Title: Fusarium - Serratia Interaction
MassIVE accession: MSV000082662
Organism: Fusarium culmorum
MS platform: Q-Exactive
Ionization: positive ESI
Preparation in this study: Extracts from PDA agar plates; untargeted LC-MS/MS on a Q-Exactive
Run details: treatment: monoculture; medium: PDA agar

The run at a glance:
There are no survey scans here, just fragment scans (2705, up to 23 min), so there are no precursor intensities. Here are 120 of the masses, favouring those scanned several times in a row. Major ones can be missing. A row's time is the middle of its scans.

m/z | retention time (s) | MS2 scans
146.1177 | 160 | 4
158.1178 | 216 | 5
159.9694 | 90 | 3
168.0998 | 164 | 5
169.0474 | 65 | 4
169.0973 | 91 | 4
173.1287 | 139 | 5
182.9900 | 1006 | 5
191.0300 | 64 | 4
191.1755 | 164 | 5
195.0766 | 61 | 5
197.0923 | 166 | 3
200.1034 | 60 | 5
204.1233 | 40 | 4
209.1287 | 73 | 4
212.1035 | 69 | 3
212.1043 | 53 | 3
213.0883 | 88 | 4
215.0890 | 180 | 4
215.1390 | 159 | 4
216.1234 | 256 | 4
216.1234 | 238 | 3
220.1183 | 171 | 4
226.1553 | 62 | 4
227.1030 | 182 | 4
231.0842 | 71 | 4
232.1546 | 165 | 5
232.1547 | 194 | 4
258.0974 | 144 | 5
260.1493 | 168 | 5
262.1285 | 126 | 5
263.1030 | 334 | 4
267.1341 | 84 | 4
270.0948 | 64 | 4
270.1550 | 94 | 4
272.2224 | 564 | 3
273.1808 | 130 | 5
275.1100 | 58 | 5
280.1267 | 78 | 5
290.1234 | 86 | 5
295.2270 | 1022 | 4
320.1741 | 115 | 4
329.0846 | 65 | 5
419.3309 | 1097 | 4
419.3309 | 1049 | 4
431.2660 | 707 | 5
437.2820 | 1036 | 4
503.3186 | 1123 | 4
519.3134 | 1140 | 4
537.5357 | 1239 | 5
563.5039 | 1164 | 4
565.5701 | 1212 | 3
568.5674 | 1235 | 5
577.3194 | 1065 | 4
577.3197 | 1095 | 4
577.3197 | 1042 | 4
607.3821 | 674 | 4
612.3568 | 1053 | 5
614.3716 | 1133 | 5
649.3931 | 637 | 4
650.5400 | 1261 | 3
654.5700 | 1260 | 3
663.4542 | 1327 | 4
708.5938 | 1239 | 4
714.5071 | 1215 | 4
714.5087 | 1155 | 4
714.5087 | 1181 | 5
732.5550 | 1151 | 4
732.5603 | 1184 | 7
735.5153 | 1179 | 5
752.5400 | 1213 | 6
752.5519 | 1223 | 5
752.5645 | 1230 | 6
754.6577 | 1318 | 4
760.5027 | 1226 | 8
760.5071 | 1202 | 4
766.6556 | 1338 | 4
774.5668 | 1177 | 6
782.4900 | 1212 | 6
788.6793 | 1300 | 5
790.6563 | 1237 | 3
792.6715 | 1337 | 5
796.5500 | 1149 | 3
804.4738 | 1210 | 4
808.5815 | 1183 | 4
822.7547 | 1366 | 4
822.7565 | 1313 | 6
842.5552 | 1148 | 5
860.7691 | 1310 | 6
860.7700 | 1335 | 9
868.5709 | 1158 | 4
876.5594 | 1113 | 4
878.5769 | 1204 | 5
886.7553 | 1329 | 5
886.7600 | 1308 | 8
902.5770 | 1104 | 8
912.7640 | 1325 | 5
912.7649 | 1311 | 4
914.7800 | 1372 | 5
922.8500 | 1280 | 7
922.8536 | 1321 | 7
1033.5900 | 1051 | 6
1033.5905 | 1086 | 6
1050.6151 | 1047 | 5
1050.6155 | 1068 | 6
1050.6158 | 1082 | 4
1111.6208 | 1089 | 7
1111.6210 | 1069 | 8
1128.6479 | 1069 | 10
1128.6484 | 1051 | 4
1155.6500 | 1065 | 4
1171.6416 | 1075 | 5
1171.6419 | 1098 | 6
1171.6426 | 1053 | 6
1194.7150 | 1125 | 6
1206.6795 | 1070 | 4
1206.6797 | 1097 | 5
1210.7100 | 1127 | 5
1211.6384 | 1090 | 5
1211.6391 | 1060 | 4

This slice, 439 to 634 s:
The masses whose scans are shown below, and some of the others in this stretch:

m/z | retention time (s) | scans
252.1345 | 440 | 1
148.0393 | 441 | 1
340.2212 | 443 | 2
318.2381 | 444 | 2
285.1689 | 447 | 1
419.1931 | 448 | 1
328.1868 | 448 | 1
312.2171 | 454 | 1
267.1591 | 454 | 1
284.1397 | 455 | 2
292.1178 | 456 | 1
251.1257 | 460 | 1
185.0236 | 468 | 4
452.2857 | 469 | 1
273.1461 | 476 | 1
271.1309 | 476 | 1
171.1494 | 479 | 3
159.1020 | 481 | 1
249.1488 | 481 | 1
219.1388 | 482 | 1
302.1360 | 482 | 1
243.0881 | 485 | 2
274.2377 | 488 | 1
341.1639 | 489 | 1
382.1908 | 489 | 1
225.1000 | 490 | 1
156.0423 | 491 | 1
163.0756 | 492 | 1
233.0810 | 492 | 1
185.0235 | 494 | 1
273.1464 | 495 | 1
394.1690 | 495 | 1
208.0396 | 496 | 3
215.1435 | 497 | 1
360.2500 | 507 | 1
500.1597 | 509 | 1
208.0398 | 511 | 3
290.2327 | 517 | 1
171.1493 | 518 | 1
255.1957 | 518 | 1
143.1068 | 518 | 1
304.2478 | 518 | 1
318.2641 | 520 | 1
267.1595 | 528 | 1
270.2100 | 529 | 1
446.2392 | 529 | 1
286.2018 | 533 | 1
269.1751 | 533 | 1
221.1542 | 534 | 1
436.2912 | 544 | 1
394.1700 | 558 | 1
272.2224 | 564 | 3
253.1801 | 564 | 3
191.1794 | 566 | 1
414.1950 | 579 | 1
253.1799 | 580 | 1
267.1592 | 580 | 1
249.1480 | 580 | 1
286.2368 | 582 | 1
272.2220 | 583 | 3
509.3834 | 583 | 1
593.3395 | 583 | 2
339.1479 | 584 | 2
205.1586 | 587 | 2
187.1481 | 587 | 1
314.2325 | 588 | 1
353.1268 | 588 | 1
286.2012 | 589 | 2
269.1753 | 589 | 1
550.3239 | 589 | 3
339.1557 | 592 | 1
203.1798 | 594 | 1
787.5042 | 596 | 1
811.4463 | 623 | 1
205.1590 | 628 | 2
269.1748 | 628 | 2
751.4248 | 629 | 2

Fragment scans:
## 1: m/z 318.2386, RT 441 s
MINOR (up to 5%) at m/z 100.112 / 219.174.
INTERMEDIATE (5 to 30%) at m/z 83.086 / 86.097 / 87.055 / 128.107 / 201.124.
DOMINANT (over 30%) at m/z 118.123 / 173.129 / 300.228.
Likely formula C15H31N3O4 ([M+H]+, ion C15H32N3O4+).
Peak assignments:
300.228: C15H30N3O3+
201.124: C9H17N2O3+
173.129: C8H17N2O2+
128.107: C7H14NO+
118.123: C6H16NO+
100.112: C6H14N+
87.055: C3H7N2O+
86.097: C5H12N+
83.086: C6H11+

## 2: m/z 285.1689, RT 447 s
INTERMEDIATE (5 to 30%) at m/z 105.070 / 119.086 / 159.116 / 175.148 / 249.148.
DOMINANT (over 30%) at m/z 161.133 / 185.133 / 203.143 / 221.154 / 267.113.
Likely formula C15H24O5 ([M+H]+, ion C15H25O5+). Likely class: Prenol lipids.
Peak assignments:
249.148: C15H21O3+
221.154: C14H21O2+
203.143: C14H19O+
185.133: C14H17+
175.148: C13H19+
161.133: C12H17+
159.116: C12H15+
119.086: C9H11+
105.070: C8H9+

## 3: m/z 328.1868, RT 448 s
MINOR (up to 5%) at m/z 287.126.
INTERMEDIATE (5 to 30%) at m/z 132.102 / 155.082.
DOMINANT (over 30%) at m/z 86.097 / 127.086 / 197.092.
Likely formula C15H25N3O5 ([M+H]+, ion C15H26N3O5+). Likely class: Carboxylic acids and derivatives.
Ranked candidates for C15H25N3O5 [M+H]+:
CC(C)CC(NC(=O)CC1N=C(O)C(C(C)C)N=C1O)C(=O)O (in silico) 13%
something else 87%
Peak assignments:
197.092: C9H13N2O3+
155.082: C7H11N2O2+
132.102: C6H14NO2+
127.086: C6H11N2O+
86.097: C5H12N+

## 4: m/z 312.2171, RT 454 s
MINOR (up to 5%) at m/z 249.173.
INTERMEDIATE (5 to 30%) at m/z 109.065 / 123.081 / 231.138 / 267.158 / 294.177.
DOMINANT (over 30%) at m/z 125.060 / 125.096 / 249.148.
Likely formula C17H26O4 ([M+NH4]+, ion C17H30NO4+).
Peak assignments:
249.148: C15H21O3+
231.138: C15H19O2+
125.096: C8H13O+
125.060: C7H9O2+
123.081: C8H11O+
109.065: C7H9O+

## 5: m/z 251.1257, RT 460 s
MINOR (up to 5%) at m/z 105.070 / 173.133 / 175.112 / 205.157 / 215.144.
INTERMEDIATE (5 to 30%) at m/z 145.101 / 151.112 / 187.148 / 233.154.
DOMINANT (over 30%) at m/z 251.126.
Best ion formula, uncertain: C12H20NaO4+. Another ion of the same compound would help confirm this.

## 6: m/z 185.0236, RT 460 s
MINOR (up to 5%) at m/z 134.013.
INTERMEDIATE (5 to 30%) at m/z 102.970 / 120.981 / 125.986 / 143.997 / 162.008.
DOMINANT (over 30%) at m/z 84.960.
Reads as calcium adduct ion (CaC5H9N2O3+).

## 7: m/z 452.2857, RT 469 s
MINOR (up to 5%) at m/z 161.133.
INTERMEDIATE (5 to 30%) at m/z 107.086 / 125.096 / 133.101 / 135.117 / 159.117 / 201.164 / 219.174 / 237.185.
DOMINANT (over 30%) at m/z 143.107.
Likely formula C21H38O9 ([M+NH4]+, ion C21H42NO9+).
Peak assignments:
237.185: C15H25O2+
219.174: C15H23O+
201.164: C15H21+
161.133: C12H17+
159.117: C12H15+
143.107: C8H15O2+
135.117: C10H15+
133.101: C10H13+
125.096: C8H13O+
107.086: C8H11+

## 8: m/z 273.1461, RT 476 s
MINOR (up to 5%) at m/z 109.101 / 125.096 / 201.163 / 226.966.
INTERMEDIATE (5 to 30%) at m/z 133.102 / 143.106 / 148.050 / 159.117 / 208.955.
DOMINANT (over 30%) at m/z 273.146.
By mass alone: 159.117 C12H15+, 133.102 C10H13+, 109.101 C8H13+.

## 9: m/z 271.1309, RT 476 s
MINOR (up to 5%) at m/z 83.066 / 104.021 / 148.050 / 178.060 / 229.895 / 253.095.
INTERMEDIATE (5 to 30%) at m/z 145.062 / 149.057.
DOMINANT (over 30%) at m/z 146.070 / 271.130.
Likely formula C15H20O3 ([M+Na]+, ion C15H20NaO3+).
Peak assignments:
271.130: C15H20NaO3+ (precursor)
149.057: C7H10NaO2+
145.062: C8H10NaO+

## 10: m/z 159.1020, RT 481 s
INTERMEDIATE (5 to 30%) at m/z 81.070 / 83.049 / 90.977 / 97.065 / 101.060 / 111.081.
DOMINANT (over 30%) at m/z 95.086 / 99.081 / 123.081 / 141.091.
Likely formula C8H14O3 ([M+H]+, ion C8H15O3+).
Peak assignments:
141.091: C8H13O2+
123.081: C8H11O+
111.081: C7H11O+
101.060: C5H9O2+
99.081: C6H11O+
97.065: C6H9O+
95.086: C7H11+
83.049: C5H7O+
81.070: C6H9+

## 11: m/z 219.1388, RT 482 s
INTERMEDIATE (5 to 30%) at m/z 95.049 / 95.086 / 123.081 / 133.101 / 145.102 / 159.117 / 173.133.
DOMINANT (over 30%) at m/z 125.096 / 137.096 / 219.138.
Ion formula C14H19O2+; adduct and structure open.
Peak assignments:
219.138: C14H19O2+ (precursor)
173.133: C13H17+
159.117: C12H15+
145.102: C11H13+
137.096: C9H13O+
133.101: C10H13+
125.096: C8H13O+
123.081: C8H11O+
95.086: C7H11+
95.049: C6H7O+

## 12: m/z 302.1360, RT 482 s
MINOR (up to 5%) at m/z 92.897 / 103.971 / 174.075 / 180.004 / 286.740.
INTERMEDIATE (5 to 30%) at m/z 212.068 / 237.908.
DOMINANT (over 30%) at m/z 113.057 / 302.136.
Best ion formula, uncertain: C15H21NNaO4+.
Peak assignments:
302.136: C15H21NNaO4+ (precursor)
212.068: C11H11NNaO2+
174.075: C7H12NO4+
113.057: C4H10NaO2+

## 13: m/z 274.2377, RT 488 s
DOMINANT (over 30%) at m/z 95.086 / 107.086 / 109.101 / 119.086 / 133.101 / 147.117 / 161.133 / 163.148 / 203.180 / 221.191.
Likely formula C15H28O3 ([M+NH4]+, ion C15H32NO3+).
Peak assignments:
221.191: C15H25O+
203.180: C15H23+
163.148: C12H19+
161.133: C12H17+
147.117: C11H15+
133.101: C10H13+
119.086: C9H11+
109.101: C8H13+
107.086: C8H11+
95.086: C7H11+

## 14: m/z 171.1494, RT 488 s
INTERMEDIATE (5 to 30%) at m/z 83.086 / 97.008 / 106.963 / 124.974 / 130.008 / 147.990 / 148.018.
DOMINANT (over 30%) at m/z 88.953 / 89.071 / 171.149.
Likely formula C9H18N2O ([M+H]+, ion C9H19N2O+).

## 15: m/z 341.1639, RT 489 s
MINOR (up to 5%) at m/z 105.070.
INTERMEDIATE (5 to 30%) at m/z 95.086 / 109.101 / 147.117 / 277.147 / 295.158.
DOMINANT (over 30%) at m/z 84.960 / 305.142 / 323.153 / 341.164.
Mass differences fit H2O to 323.153, 2 H2O to 305.142, CH2O2 + H2O to 277.147. By mass alone: 147.117 C11H15+, 109.101 C8H13+, 95.086 C7H11+.

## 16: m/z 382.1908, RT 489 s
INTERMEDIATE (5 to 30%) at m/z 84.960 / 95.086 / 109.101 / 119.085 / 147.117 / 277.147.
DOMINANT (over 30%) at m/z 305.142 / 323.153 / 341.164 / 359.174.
Ranked ion formulas (unconfirmed): C16H32NO7S+ 0.32. By mass alone: 147.117 C11H15+, 119.085 C9H11+, 109.101 C8H13+, 95.086 C7H11+.

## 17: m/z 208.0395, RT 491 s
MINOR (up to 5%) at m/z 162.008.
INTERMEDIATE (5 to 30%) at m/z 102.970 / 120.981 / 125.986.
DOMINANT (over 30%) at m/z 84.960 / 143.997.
Reads as calcium adduct ion (CaC7H10N3O2+).

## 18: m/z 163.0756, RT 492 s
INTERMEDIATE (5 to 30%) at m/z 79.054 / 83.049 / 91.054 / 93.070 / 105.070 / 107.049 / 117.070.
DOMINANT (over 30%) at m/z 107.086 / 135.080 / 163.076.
Ion formula C10H11O2+; adduct and structure open.
Peak assignments:
163.076: C10H11O2+ (precursor)
135.080: C9H11O+
117.070: C9H9+
107.086: C8H11+
107.049: C7H7O+
105.070: C8H9+
93.070: C7H9+
91.054: C7H7+
83.049: C5H7O+
79.054: C6H7+

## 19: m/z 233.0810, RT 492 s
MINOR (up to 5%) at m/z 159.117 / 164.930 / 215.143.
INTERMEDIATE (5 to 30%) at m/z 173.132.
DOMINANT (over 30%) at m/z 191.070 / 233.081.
Likely formula C13H12O4 ([M+H]+, ion C13H13O4+).
Peak assignments:
233.081: C13H13O4+ (precursor)
191.070: C11H11O3+

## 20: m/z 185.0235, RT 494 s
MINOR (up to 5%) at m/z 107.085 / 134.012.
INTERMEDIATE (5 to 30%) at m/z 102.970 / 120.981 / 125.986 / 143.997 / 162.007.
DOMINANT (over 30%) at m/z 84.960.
Reads as calcium adduct ion (CaC5H9N2O3+).

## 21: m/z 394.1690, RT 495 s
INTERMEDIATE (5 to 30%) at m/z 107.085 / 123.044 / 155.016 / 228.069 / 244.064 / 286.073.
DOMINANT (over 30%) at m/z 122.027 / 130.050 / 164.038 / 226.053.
Likely formula C20H27NO5S ([M+H]+, ion C20H28NO5S+). Likely class: Carboxylic acids and derivatives.
Peak assignments:
244.064: C10H14NO4S+
228.069: C10H14NO3S+
226.053: C10H12NO3S+
164.038: C5H10NO3S+
155.016: C7H7O2S+
130.050: C5H8NO3+
123.044: C7H7O2+
122.027: C3H8NO2S+
107.085: C8H11+

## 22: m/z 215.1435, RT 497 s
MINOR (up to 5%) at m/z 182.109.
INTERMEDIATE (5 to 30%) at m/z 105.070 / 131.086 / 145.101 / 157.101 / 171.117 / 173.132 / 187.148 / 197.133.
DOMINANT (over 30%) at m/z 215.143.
Ion formula C15H19O+; adduct and structure open.
Peak assignments:
215.143: C15H19O+ (precursor)
197.133: C15H17+
187.148: C14H19+
182.109: C14H14+•
173.132: C13H17+
171.117: C13H15+
157.101: C12H13+
145.101: C11H13+
131.086: C10H11+
105.070: C8H9+

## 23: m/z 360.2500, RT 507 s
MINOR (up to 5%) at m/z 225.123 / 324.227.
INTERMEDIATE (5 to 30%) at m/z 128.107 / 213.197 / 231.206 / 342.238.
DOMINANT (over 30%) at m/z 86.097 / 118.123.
Likely formula C17H33N3O5 ([M+H]+, ion C17H34N3O5+). Likely class: Polypeptides.
Peak assignments:
342.238: C17H32N3O4+
324.227: C17H30N3O3+
231.206: C12H27N2O2+
213.197: C12H25N2O+
128.107: C7H14NO+
118.123: C6H16NO+
86.097: C5H12N+

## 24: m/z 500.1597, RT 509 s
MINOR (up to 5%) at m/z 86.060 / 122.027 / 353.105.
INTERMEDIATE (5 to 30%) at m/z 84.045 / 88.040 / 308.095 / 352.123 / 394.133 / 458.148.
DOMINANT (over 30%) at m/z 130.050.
Likely formula C22H29NO10S ([M+H]+, ion C22H30NO10S+). Likely class: Carboxylic acids and derivatives.
Peak assignments:
458.148: C20H28NO9S+
394.133: C19H24NO6S+
353.105: C17H21O6S+
308.095: C15H18NO4S+
130.050: C5H8NO3+
122.027: C3H8NO2S+
88.040: C3H6NO2+
86.060: C4H8NO+
84.045: C4H6NO+

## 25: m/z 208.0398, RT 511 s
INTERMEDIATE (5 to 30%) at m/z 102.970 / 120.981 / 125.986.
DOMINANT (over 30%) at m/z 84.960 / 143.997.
Reads as calcium adduct ion (CaC7H10N3O2+).

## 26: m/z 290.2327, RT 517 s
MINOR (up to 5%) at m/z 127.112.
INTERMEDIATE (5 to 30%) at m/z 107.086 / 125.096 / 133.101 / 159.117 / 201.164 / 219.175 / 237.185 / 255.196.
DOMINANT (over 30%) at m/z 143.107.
Likely formula C15H28O4 ([M+NH4]+, ion C15H32NO4+).
Ranked candidates for C15H28O4 [M+NH4]+:
5-hydroxyepicyclonerodiol oxide, CC1C(C2(C)CCC(C(C)(C)O)O2)C(O)CC1(C)O 18%
something else 82%
Peak assignments:
255.196: C15H27O3+
237.185: C15H25O2+
219.175: C15H23O+
201.164: C15H21+
159.117: C12H15+
143.107: C8H15O2+
133.101: C10H13+
127.112: C8H15O+
125.096: C8H13O+
107.086: C8H11+

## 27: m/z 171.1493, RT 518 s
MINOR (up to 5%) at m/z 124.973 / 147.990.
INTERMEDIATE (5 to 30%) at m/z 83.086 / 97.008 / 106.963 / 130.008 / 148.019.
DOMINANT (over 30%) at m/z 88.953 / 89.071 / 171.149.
Likely formula C9H18N2O ([M+H]+, ion C9H19N2O+).

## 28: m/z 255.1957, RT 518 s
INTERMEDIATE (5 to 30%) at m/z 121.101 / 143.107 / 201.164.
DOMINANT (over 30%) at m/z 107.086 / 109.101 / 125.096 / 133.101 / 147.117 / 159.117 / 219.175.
Elutes with scan 26, and the two masses fit one molecule, C15H28O4, as [M+NH4]+ there and [M+H-H2O]+ here. So this ion is probably C15H27O3+.
Peak assignments:
219.175: C15H23O+
201.164: C15H21+
159.117: C12H15+
143.107: C8H15O2+
133.101: C10H13+
125.096: C8H13O+
121.101: C9H13+
109.101: C8H13+
107.086: C8H11+

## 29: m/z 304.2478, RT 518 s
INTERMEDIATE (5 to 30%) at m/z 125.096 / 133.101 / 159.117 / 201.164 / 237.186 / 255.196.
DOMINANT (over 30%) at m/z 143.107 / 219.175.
Best ion formula, uncertain: C16H34NO4+.
Peak assignments:
255.196: C15H27O3+
237.186: C15H25O2+
219.175: C15H23O+
201.164: C15H21+
159.117: C12H15+
143.107: C8H15O2+
133.101: C10H13+
125.096: C8H13O+

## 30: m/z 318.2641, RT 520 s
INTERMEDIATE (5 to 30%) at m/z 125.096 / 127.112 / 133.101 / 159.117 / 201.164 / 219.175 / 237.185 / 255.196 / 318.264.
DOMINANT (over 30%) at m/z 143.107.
Best ion formula, uncertain: C17H36NO4+.
Peak assignments:
318.264: C17H36NO4+ (precursor)
255.196: C15H27O3+
237.185: C15H25O2+
219.175: C15H23O+
201.164: C15H21+
159.117: C12H15+
143.107: C8H15O2+
133.101: C10H13+
127.112: C8H15O+
125.096: C8H13O+

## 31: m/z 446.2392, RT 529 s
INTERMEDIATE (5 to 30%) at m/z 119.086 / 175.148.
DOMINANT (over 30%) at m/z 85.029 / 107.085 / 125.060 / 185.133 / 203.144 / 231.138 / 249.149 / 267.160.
Likely formula C21H32O9 ([M+NH4]+, ion C21H36NO9+).
Peak assignments:
267.160: C15H23O4+
249.149: C15H21O3+
231.138: C15H19O2+
203.144: C14H19O+
185.133: C14H17+
175.148: C13H19+
125.060: C7H9O2+
119.086: C9H11+
107.085: C8H11+
85.029: C4H5O2+

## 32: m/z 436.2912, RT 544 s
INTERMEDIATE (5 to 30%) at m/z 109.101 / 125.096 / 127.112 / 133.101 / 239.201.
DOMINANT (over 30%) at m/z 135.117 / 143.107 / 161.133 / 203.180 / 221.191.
Likely formula C21H38O8 ([M+NH4]+, ion C21H42NO8+).
Peak assignments:
239.201: C15H27O2+
221.191: C15H25O+
203.180: C15H23+
161.133: C12H17+
143.107: C8H15O2+
135.117: C10H15+
133.101: C10H13+
127.112: C8H15O+
125.096: C8H13O+
109.101: C8H13+

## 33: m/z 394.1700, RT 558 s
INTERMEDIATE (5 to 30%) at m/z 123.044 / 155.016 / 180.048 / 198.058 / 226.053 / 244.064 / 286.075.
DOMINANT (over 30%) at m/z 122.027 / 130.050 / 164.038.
Likely formula C20H27NO5S ([M+H]+, ion C20H28NO5S+). Likely class: Carboxylic acids and derivatives.
Peak assignments:
286.075: C12H16NO5S+
244.064: C10H14NO4S+
226.053: C10H12NO3S+
198.058: C9H12NO2S+
180.048: C9H10NOS+
164.038: C5H10NO3S+
155.016: C7H7O2S+
130.050: C5H8NO3+
123.044: C7H7O2+
122.027: C3H8NO2S+

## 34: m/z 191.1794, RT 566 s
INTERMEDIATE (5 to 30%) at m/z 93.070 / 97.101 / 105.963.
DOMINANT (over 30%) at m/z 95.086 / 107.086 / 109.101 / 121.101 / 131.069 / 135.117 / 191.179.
Ion formula C14H23+; adduct and structure open.
Peak assignments:
191.179: C14H23+ (precursor)
135.117: C10H15+
121.101: C9H13+
109.101: C8H13+
107.086: C8H11+
97.101: C7H13+
95.086: C7H11+
93.070: C7H9+

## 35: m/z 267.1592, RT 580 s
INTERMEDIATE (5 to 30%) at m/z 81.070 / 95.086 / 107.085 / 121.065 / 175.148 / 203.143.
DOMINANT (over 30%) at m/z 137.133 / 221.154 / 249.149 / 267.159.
Likely formula C15H22O4 ([M+H]+, ion C15H23O4+).
Ranked candidates for C15H22O4 [M+H]+:
CC(C(=O)O)=C1CCC2(C)CCC(O)C(C)C2C1=O 11%
CC1(C)C2CCC1(C)C(C=C(CC(=O)O)C(=O)O)C2 4%
something else 85%
Peak assignments:
267.159: C15H23O4+ (precursor)
249.149: C15H21O3+
221.154: C14H21O2+
203.143: C14H19O+
175.148: C13H19+
137.133: C10H17+
121.065: C8H9O+
107.085: C8H11+
95.086: C7H11+
81.070: C6H9+

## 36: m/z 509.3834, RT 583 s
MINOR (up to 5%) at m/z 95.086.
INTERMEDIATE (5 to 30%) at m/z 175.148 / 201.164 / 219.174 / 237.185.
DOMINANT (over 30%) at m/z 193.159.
Ion formula C30H53O6+; adduct and structure open.
Peak assignments:
237.185: C15H25O2+
219.174: C15H23O+
201.164: C15H21+
193.159: C13H21O+
175.148: C13H19+
95.086: C7H11+

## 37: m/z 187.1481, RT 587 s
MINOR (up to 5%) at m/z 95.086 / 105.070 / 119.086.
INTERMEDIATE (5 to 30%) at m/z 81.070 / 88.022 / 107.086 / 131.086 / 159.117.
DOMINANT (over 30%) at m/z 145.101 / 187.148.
Ion formula C14H19+; adduct and structure open.
Peak assignments:
187.148: C14H19+ (precursor)
159.117: C12H15+
145.101: C11H13+
131.086: C10H11+
119.086: C9H11+
107.086: C8H11+
105.070: C8H9+
95.086: C7H11+
81.070: C6H9+

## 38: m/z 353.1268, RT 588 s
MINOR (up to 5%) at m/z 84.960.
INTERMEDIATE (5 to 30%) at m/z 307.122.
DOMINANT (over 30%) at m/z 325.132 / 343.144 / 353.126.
Mass differences fit CO to 325.132, CH2O2 to 307.122.

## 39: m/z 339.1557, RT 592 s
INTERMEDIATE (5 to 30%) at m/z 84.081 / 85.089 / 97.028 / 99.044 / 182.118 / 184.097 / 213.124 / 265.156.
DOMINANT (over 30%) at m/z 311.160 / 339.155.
Best ion formula, uncertain: C16H23N2O6+.
Peak assignments:
339.155: C16H23N2O6+ (precursor)
311.160: C15H23N2O5+
265.156: C14H21N2O3+
213.124: C10H17N2O3+
184.097: C9H14NO3+
182.118: C10H16NO2+
99.044: C5H7O2+
97.028: C5H5O2+
84.081: C5H10N+

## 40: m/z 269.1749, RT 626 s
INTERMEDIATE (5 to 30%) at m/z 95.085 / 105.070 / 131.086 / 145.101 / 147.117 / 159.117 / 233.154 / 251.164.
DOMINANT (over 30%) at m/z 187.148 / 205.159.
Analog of Zaluzanin C, 15-hydroxy (C=C1C(=O)OC2C1CCC(=C)C1CC(O)C(CO)C12); mass difference +4.0313, +H4. That gives C15H24O4 ([M+H]+). The formula is firmer than the structure.
Peak assignments:
251.164: C15H23O3+
233.154: C15H21O2+
205.159: C14H21O+
187.148: C14H19+
159.117: C12H15+
147.117: C11H15+
145.101: C11H13+
131.086: C10H11+
105.070: C8H9+
95.085: C7H11+

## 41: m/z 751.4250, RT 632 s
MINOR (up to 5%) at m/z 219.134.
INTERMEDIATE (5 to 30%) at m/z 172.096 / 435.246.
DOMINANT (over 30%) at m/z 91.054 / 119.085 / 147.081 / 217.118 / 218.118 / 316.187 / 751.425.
Ranked ion formulas (unconfirmed): C35H63N2O15+ 0.09. By mass alone: 119.085 C9H11+, 91.054 C7H7+.

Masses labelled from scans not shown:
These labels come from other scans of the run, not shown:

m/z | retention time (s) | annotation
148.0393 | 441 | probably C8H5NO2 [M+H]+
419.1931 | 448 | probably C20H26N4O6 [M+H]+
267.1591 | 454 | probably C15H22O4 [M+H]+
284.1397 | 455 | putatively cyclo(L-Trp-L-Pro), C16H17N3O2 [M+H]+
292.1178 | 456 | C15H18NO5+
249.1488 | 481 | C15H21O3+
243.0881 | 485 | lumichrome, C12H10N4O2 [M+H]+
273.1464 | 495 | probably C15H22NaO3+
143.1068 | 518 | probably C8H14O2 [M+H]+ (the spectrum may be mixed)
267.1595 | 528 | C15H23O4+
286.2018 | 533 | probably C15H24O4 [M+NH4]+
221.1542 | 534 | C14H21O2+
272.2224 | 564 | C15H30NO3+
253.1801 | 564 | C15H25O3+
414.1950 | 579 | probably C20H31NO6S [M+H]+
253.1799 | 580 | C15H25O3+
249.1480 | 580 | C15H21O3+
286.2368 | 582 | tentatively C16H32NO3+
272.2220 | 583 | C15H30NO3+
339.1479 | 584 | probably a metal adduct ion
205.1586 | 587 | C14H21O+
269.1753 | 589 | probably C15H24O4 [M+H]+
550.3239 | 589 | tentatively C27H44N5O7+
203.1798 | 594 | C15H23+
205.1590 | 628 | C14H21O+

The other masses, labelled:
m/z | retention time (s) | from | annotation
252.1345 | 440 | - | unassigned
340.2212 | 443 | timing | probably [M+Na]+ of the molecule that gives 318.2381 (C15H31N3O4)
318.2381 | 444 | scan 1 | probably C15H31N3O4 [M+H]+
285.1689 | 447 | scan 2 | probably C15H24O5 [M+H]+
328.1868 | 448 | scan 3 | probably C15H25N3O5 [M+H]+
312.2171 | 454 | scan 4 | probably C17H26O4 [M+NH4]+
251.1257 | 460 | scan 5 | tentatively C12H20NaO4+
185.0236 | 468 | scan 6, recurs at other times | probably a calcium adduct ion (perhaps background, or a peak's tail)
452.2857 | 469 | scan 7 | probably C21H38O9 [M+NH4]+
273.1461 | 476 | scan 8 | unassigned
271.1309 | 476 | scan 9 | probably C15H20O3 [M+Na]+
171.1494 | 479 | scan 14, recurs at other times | probably C9H18N2O [M+H]+ (perhaps background, or a peak's tail)
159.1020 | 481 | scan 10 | probably C8H14O3 [M+H]+
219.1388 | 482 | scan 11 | C14H19O2+
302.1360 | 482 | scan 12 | tentatively C15H21NNaO4+
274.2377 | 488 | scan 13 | probably C15H28O3 [M+NH4]+
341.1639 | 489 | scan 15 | unassigned
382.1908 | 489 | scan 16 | unassigned
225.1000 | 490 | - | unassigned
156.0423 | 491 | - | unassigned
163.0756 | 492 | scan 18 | C10H11O2+
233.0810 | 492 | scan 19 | probably C13H12O4 [M+H]+
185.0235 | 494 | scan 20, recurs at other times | probably a calcium adduct ion (perhaps background, or a peak's tail)
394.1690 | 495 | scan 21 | probably C20H27NO5S [M+H]+
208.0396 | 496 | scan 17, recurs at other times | probably a calcium adduct ion (perhaps background, or a peak's tail)
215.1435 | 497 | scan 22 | C15H19O+
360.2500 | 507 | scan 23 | probably C17H33N3O5 [M+H]+
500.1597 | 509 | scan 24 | probably C22H29NO10S [M+H]+
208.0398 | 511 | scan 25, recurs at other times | probably a calcium adduct ion (perhaps background, or a peak's tail)
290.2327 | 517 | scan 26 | probably C15H28O4 [M+NH4]+
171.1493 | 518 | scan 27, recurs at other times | probably C9H18N2O [M+H]+ (perhaps background, or a peak's tail)
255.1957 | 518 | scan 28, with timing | probably [M+H-H2O]+ of the molecule that gives 290.2327 (C15H28O4)
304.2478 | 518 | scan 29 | tentatively C16H34NO4+
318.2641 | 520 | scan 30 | tentatively C17H36NO4+
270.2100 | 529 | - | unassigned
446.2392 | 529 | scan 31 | probably C21H32O9 [M+NH4]+
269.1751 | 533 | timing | probably [M+H]+ of the molecule that gives 286.2018 (C15H24O4)
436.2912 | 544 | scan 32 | probably C21H38O8 [M+NH4]+
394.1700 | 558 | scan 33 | probably C20H27NO5S [M+H]+
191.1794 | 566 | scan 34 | C14H23+
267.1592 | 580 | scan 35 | probably C15H22O4 [M+H]+
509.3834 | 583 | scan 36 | C30H53O6+
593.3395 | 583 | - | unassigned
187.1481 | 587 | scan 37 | C14H19+
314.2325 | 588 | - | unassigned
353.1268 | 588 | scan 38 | unassigned
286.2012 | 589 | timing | probably [M+NH4]+ of the molecule that gives 269.1753 (C15H24O4)
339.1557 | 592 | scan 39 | tentatively C16H23N2O6+
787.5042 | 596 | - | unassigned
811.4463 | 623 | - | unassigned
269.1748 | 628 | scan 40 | probably C15H24O4 [M+H]+
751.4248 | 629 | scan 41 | unassigned

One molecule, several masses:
- At 444 s, 2 masses probably come from one molecule, C15H31N3O4: 318.2381 [M+H]+ and 340.2212 [M+Na]+.
- At 517 s, 2 masses probably come from one molecule, C15H28O4: 290.2327 [M+NH4]+ and 255.1957 [M+H-H2O]+.
- At 533 s, 2 masses probably come from one molecule, C15H24O4: 286.2018 [M+NH4]+ and 269.1751 [M+H]+.
- At 589 s, 2 masses probably come from one molecule, C15H24O4: 269.1753 [M+H]+ and 286.2012 [M+NH4]+.